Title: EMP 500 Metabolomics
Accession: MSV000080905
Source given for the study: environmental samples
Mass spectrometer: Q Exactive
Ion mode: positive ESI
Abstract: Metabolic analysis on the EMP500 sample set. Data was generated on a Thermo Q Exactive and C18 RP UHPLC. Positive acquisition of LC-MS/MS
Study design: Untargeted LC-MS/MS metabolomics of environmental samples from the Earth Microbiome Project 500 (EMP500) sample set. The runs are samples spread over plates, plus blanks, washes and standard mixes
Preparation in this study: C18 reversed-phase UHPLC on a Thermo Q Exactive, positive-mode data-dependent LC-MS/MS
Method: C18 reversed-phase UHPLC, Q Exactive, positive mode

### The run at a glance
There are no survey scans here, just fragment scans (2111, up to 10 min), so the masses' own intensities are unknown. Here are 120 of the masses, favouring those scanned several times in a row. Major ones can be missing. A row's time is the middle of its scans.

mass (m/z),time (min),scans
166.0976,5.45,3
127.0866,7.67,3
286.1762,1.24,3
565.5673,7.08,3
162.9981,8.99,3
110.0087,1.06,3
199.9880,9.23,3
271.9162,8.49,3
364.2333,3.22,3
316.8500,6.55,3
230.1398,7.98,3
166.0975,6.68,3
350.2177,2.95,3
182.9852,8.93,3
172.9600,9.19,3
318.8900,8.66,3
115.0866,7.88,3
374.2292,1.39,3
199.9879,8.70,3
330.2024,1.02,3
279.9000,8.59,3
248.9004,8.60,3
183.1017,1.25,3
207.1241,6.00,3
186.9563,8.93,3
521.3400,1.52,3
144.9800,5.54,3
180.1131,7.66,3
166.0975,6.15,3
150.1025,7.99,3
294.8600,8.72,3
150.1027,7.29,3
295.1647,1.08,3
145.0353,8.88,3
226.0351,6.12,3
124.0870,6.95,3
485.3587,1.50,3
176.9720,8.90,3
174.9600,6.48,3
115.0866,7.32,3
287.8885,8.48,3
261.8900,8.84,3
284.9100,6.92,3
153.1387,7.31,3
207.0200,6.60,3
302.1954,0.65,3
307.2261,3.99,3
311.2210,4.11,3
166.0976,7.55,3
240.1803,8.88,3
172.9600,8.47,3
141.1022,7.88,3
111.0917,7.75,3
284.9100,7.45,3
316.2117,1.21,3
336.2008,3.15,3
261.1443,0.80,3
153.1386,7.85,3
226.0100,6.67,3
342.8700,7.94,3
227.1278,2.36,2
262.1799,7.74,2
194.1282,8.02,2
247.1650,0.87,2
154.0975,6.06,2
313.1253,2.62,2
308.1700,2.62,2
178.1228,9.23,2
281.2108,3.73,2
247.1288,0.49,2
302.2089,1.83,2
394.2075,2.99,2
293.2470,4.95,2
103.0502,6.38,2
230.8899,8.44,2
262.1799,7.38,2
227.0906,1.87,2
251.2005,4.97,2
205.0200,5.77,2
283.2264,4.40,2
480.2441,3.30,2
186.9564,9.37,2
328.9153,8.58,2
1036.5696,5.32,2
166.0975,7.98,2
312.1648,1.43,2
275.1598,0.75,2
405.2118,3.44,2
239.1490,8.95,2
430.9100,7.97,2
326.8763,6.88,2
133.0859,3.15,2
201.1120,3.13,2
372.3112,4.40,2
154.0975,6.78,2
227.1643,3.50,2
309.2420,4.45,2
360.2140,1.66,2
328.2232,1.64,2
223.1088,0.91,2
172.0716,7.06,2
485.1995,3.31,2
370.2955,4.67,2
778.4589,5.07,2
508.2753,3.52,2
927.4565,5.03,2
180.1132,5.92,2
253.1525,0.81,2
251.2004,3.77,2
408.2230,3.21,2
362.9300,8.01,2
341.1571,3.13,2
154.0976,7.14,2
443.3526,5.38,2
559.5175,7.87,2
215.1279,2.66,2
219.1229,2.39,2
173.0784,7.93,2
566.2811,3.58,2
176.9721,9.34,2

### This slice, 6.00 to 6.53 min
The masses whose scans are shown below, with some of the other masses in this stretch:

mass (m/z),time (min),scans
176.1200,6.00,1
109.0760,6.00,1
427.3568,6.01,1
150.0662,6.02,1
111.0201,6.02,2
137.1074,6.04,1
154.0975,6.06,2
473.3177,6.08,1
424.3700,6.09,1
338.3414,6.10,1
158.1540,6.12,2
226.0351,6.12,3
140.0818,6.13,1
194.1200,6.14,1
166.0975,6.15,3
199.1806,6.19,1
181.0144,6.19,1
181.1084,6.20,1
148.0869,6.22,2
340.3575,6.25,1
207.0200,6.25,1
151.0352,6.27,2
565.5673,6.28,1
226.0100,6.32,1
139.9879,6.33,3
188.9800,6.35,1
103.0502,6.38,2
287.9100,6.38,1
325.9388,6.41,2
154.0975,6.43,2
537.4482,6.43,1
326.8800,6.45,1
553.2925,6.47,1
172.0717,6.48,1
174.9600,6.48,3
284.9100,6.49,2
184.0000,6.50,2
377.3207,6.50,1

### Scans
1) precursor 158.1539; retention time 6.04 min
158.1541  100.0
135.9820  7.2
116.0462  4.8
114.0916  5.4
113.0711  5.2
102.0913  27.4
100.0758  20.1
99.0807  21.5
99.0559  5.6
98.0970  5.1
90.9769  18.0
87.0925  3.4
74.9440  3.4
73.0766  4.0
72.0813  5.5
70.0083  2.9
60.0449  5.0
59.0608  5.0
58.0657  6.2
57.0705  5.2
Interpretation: Ion C9H20NO+, likely [M+H]+ of C9H19NO; structure open. Confidence 0.85.
Peak assignments:
  57.0705 C4H9+
  58.0657 C3H8N+
  60.0449 C2H6NO+ (loss of C7H14)
  72.0813 C4H10N+ (loss of C5H10O)
  98.0970 C6H12N+ (loss of C3H8O)
  99.0807 C6H11O+ (loss of C3H9N)
  100.0758 C5H10NO+ (loss of C4H10)
  102.0913 C5H12NO+ (loss of C4H8)
  114.0916 C6H12NO+ (loss of C3H8)
  158.1541 C9H20NO+ precursor

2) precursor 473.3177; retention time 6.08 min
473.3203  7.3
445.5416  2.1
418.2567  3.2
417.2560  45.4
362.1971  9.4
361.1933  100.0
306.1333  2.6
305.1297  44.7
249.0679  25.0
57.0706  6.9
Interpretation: Ion C29H46O3P+, likely [M+H]+ of C29H45O3P; structure open. Confidence 0.94.
Structure candidates for C29H45O3P [M+H]+, most likely first:
  CC(C)(C)c1ccc(OP(C)(=O)Oc2ccc(C(C)(C)C)cc2C(C)(C)C)c(C(C)(C)C)c1: 0.25
  bis(2,4-ditert-butylphenyl) methyl phosphite, COP(Oc1ccc(C(C)(C)C)cc1C(C)(C)C)Oc1ccc(C(C)(C)C)cc1C(C)(C)C: 0.14
  Cc1cc(C(C)(C)C)c(OP(O)Oc2ccc(C(C)(C)C)cc2C(C)(C)C)c(C(C)(C)C)c1: 0.11
  other: 0.50
Peak assignments:
  57.0706 C4H9+
  249.0679 C13H14O3P+
  305.1297 C17H22O3P+
  361.1933 C21H30O3P+
  417.2560 C25H38O3P+ (loss of C4H8)
  473.3203 C29H46O3P+ precursor

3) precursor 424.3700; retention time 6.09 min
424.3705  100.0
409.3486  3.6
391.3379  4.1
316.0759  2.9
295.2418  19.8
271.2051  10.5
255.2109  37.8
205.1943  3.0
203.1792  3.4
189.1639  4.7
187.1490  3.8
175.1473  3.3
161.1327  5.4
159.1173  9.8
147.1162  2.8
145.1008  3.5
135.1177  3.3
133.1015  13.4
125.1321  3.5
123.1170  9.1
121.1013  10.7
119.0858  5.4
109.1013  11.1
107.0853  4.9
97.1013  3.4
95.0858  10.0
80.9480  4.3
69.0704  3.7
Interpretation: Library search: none. No confident formula. Small ions: 161.1327 C12H17+, 159.1173 C12H15+, 147.1162 C11H15+, 145.1008 C11H13+, 135.1177 C10H15+, 133.1015 C10H13+, 125.1321 C9H17+, 123.1170 C9H15+, 121.1013 C9H13+, 119.0858 C9H11+, 109.1013 C8H13+, 107.0853 C8H11+, 97.1013 C7H13+, 95.0858 C7H11+, 69.0704 C5H9+.

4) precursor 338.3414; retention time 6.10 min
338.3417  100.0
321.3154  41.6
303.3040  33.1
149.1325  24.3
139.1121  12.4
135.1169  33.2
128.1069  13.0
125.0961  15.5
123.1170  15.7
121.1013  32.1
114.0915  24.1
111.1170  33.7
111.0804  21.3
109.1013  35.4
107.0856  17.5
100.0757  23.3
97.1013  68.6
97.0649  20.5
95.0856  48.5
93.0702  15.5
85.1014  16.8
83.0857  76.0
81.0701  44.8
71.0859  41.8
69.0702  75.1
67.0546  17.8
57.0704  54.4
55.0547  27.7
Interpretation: Ion C22H44NO+, likely [M+H]+ of C22H43NO; structure open. Confidence 0.95. Likely class: Fatty Acyls.
Peak assignments:
  55.0547 C4H7+
  57.0704 C4H9+
  67.0546 C5H7+
  69.0702 C5H9+
  71.0859 C5H11+
  81.0701 C6H9+
  83.0857 C6H11+
  85.1014 C6H13+
  93.0702 C7H9+
  95.0856 C7H11+
  97.0649 C6H9O+
  97.1013 C7H13+
  100.0757 C5H10NO+
  107.0856 C8H11+
  109.1013 C8H13+
  111.0804 C7H11O+
  111.1170 C8H15+
  114.0915 C6H12NO+
  121.1013 C9H13+
  123.1170 C9H15+
  125.0961 C8H13O+
  128.1069 C7H14NO+
  135.1169 C10H15+
  139.1121 C9H15O+
  149.1325 C11H17+
  303.3040 C22H39+ (loss of H2O + NH3)
  321.3154 C22H41O+ (loss of NH3)
  338.3417 C22H44NO+ precursor

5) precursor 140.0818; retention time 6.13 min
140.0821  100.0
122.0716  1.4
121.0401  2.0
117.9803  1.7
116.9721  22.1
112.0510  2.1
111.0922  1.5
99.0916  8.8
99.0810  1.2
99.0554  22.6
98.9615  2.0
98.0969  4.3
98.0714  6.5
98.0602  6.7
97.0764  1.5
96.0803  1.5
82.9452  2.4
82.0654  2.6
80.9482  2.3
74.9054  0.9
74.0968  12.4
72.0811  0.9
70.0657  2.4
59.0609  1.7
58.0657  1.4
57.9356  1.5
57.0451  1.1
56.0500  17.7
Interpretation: Ion formula C6H10N3O+; adduct and structure open. Confidence 0.99.
Peak assignments:
  56.0500 C3H6N+ (loss of C3H4N2O)
  57.0451 C2H5N2+ (loss of C4H5NO)
  58.0657 C3H8N+ (loss of C3H2N2O)
  59.0609 C2H7N2+ (loss of C4H3NO)
  70.0657 C4H8N+ (loss of C2H2N2O)
  72.0811 C4H10N+ (loss of C2N2O)
  82.0654 C5H8N+ (loss of CH2N2O)
  97.0764 C5H9N2+ (loss of HNCO)
  98.0602 C5H8NO+ (loss of CH2N2)
  98.0714 C4H8N3+ (loss of C2H2O)
  99.0554 C4H7N2O+ (loss of C2H3N)
  112.0510 C4H6N3O+ (loss of C2H4)
  122.0716 C6H8N3+ (loss of H2O)
  140.0821 C6H10N3O+ precursor

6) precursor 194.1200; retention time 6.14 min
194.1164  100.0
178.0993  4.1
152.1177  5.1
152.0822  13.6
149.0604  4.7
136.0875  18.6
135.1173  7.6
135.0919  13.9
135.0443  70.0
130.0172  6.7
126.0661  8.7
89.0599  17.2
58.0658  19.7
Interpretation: Ion C11H16NO2+, likely [M+H]+ of C11H15NO2; structure open. Confidence 0.87.
Peak assignments:
  58.0658 C3H8N+
  135.0443 C8H7O2+ (loss of C3H9N)
  135.1173 C10H15+ (loss of CHNO2)
  136.0875 C9H12O+•
  149.0604 C9H9O2+ (loss of C2H7N)
  194.1164 C11H16NO2+ precursor

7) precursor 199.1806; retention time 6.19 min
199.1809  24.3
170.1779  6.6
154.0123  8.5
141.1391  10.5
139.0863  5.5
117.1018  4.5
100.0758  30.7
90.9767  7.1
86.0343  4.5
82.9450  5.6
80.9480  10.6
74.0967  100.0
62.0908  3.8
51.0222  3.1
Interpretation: Ion C11H23N2O+, likely [M+H]+ of C11H22N2O; structure open. Confidence 0.82.
Structure candidates for C11H22N2O [M+H]+, most likely first:
  3-cyclohexyl-1,1-diethylurea, CCN(CC)C(=O)NC1CCCCC1: 0.36
  other: 0.64
Peak assignments:
  74.0967 C4H12N+
  100.0758 C5H10NO+ (loss of C6H13N)
  117.1018 C5H13N2O+ (loss of C6H10)
  141.1391 C8H17N2+ (loss of C3H6O)
  199.1809 C11H23N2O+ precursor

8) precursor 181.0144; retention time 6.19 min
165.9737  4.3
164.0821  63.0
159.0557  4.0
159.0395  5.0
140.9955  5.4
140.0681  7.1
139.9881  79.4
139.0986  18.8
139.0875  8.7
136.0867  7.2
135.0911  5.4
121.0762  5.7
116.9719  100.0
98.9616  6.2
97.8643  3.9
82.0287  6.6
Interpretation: Likely inorganic or metal-containing ion. A better scan would help confirm this. Confidence 0.78.

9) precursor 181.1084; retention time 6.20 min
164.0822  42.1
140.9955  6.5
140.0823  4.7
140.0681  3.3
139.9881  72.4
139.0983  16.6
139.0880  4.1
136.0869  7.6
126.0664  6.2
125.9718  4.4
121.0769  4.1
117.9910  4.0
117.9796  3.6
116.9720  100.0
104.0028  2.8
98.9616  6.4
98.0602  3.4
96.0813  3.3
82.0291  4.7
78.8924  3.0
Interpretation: Ion formula C8H13N4O+; adduct and structure open. A better scan would help confirm this. Some main peaks are unassigned, so the spectrum may be mixed.

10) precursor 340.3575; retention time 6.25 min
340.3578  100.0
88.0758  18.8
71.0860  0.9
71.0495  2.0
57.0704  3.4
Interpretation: Ion C22H46NO+, likely [M+H]+ of C22H45NO; structure open. Confidence 0.99.
Structure candidates for C22H45NO [M+H]+, most likely first:
  N-octadecylbutanamide, CCCCCCCCCCCCCCCCCCNC(=O)CCC: 0.47
  2-methyl-N-octadecylpropanamide, CCCCCCCCCCCCCCCCCCNC(=O)C(C)C: 0.04
  other: 0.49
Peak assignments:
  57.0704 C4H9+
  71.0495 C4H7O+
  71.0860 C5H11+
  88.0758 C4H10NO+
  340.3578 C22H46NO+ precursor

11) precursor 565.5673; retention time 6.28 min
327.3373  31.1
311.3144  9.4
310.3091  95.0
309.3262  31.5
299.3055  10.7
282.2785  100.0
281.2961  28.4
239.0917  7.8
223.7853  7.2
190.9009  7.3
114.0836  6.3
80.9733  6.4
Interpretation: Likely N-[2-(hexadecanoylamino)ethyl]octadecanamide, CCCCCCCCCCCCCCCCCC(=O)NCCNC(=O)CCCCCCCCCCCCCCC or a close isomer (C36H72N2O2, [M+H]+). Confidence 0.73. Likely class: Fatty Acyls.
Peak assignments:
  281.2961 C18H37N2+
  282.2785 C18H36NO+
  299.3055 C18H39N2O+
  309.3262 C20H41N2+
  310.3091 C20H40NO+
  327.3373 C20H43N2O+

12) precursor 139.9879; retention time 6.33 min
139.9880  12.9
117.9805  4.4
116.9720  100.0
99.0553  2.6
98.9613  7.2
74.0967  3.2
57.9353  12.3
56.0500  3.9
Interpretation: Likely inorganic or metal-containing ion. A better scan would help confirm this. Confidence 0.78.

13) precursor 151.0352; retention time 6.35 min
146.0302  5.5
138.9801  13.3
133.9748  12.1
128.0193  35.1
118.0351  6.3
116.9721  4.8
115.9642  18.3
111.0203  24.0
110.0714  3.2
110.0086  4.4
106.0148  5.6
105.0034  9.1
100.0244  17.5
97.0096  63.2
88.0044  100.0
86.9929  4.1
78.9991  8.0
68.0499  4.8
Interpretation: Probably not a sample metabolite as such: magnesium adduct ion, MgC5H7N2O2+. A better scan would help confirm this. Confidence 0.80.

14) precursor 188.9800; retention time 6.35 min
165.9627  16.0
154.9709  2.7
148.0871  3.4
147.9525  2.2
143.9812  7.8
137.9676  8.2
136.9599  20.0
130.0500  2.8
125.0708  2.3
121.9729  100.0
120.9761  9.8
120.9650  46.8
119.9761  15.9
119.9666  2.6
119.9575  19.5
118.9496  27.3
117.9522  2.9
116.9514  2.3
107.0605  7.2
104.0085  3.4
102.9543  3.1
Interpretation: Likely inorganic or metal-containing ion. Confidence 0.80.

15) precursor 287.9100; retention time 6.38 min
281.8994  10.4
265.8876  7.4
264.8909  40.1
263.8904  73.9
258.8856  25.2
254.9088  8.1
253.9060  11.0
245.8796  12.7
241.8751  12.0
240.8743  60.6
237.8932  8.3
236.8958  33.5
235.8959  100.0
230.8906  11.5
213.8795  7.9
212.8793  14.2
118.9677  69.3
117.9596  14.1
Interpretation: Likely inorganic or metal-containing ion. Confidence 0.80.

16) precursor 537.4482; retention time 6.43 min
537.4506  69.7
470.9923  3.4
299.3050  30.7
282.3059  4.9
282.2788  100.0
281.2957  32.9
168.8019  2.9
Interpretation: Ion formula C31H62NaO5+; adduct and structure open. This ion alone may not settle the call. Some main peaks are unassigned, so the spectrum may be mixed.

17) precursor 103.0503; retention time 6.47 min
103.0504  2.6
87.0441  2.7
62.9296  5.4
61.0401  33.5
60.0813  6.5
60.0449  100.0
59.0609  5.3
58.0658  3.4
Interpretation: [M+H]+ of C3H6N2O2, probably Acetylurea, CC(=O)NC(N)=O. Confidence 0.80.
Structure candidates for C3H6N2O2 [M+H]+, most likely first:
  Acetylurea, CC(=O)NC(N)=O: 0.80
  other: 0.20
Peak assignments:
  59.0609 C2H7N2+ (loss of CO2)
  60.0449 C2H6NO+ (loss of HNCO)
  103.0504 C3H7N2O2+ precursor

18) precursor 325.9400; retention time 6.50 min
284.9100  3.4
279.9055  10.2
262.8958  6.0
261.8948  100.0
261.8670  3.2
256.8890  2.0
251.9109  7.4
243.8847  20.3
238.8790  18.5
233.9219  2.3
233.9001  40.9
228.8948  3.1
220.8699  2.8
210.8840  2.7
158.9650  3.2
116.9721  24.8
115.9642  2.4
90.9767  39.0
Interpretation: Likely inorganic or metal-containing ion. Confidence 0.80.

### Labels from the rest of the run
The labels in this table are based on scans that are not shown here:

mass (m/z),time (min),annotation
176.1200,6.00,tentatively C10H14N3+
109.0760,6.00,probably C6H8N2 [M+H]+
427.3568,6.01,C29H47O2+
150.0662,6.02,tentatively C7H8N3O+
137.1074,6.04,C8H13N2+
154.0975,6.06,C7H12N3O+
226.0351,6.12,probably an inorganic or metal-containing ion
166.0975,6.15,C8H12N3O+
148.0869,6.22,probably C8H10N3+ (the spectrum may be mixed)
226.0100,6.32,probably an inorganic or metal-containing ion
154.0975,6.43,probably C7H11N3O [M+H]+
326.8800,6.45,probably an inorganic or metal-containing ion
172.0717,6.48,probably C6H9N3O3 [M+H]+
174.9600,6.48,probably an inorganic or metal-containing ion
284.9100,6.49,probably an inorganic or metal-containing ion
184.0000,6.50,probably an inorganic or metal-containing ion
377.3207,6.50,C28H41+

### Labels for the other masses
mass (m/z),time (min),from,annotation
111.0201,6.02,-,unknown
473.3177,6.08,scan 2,probably C29H45O3P [M+H]+
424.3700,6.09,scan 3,unknown
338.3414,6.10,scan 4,probably C22H43NO [M+H]+
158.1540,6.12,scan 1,probably C9H19NO [M+H]+
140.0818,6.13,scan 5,C6H10N3O+
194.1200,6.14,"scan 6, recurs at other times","probably C11H15NO2 [M+H]+ (perhaps background, or a peak's tail)"
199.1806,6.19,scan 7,probably C11H22N2O [M+H]+
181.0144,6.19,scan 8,probably an inorganic or metal-containing ion
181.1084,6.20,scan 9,probably C8H13N4O+ (the spectrum may be mixed)
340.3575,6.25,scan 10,probably C22H45NO [M+H]+
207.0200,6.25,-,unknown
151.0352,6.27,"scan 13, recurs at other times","probably a magnesium adduct ion (perhaps background, or a peak's tail)"
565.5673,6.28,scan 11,"likely N-[2-(hexadecanoylamino)ethyl]octadecanamide or an isomer, C36H72N2O2 [M+H]+, usually a lab contaminant"
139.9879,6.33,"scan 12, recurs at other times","probably an inorganic or metal-containing ion (perhaps background, or a peak's tail)"
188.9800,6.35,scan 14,probably an inorganic or metal-containing ion
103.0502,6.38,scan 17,"likely Acetylurea, C3H6N2O2 [M+H]+"
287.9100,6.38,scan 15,probably an inorganic or metal-containing ion
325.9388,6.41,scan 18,probably an inorganic or metal-containing ion
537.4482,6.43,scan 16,probably C31H62NaO5+ (the spectrum may be mixed)
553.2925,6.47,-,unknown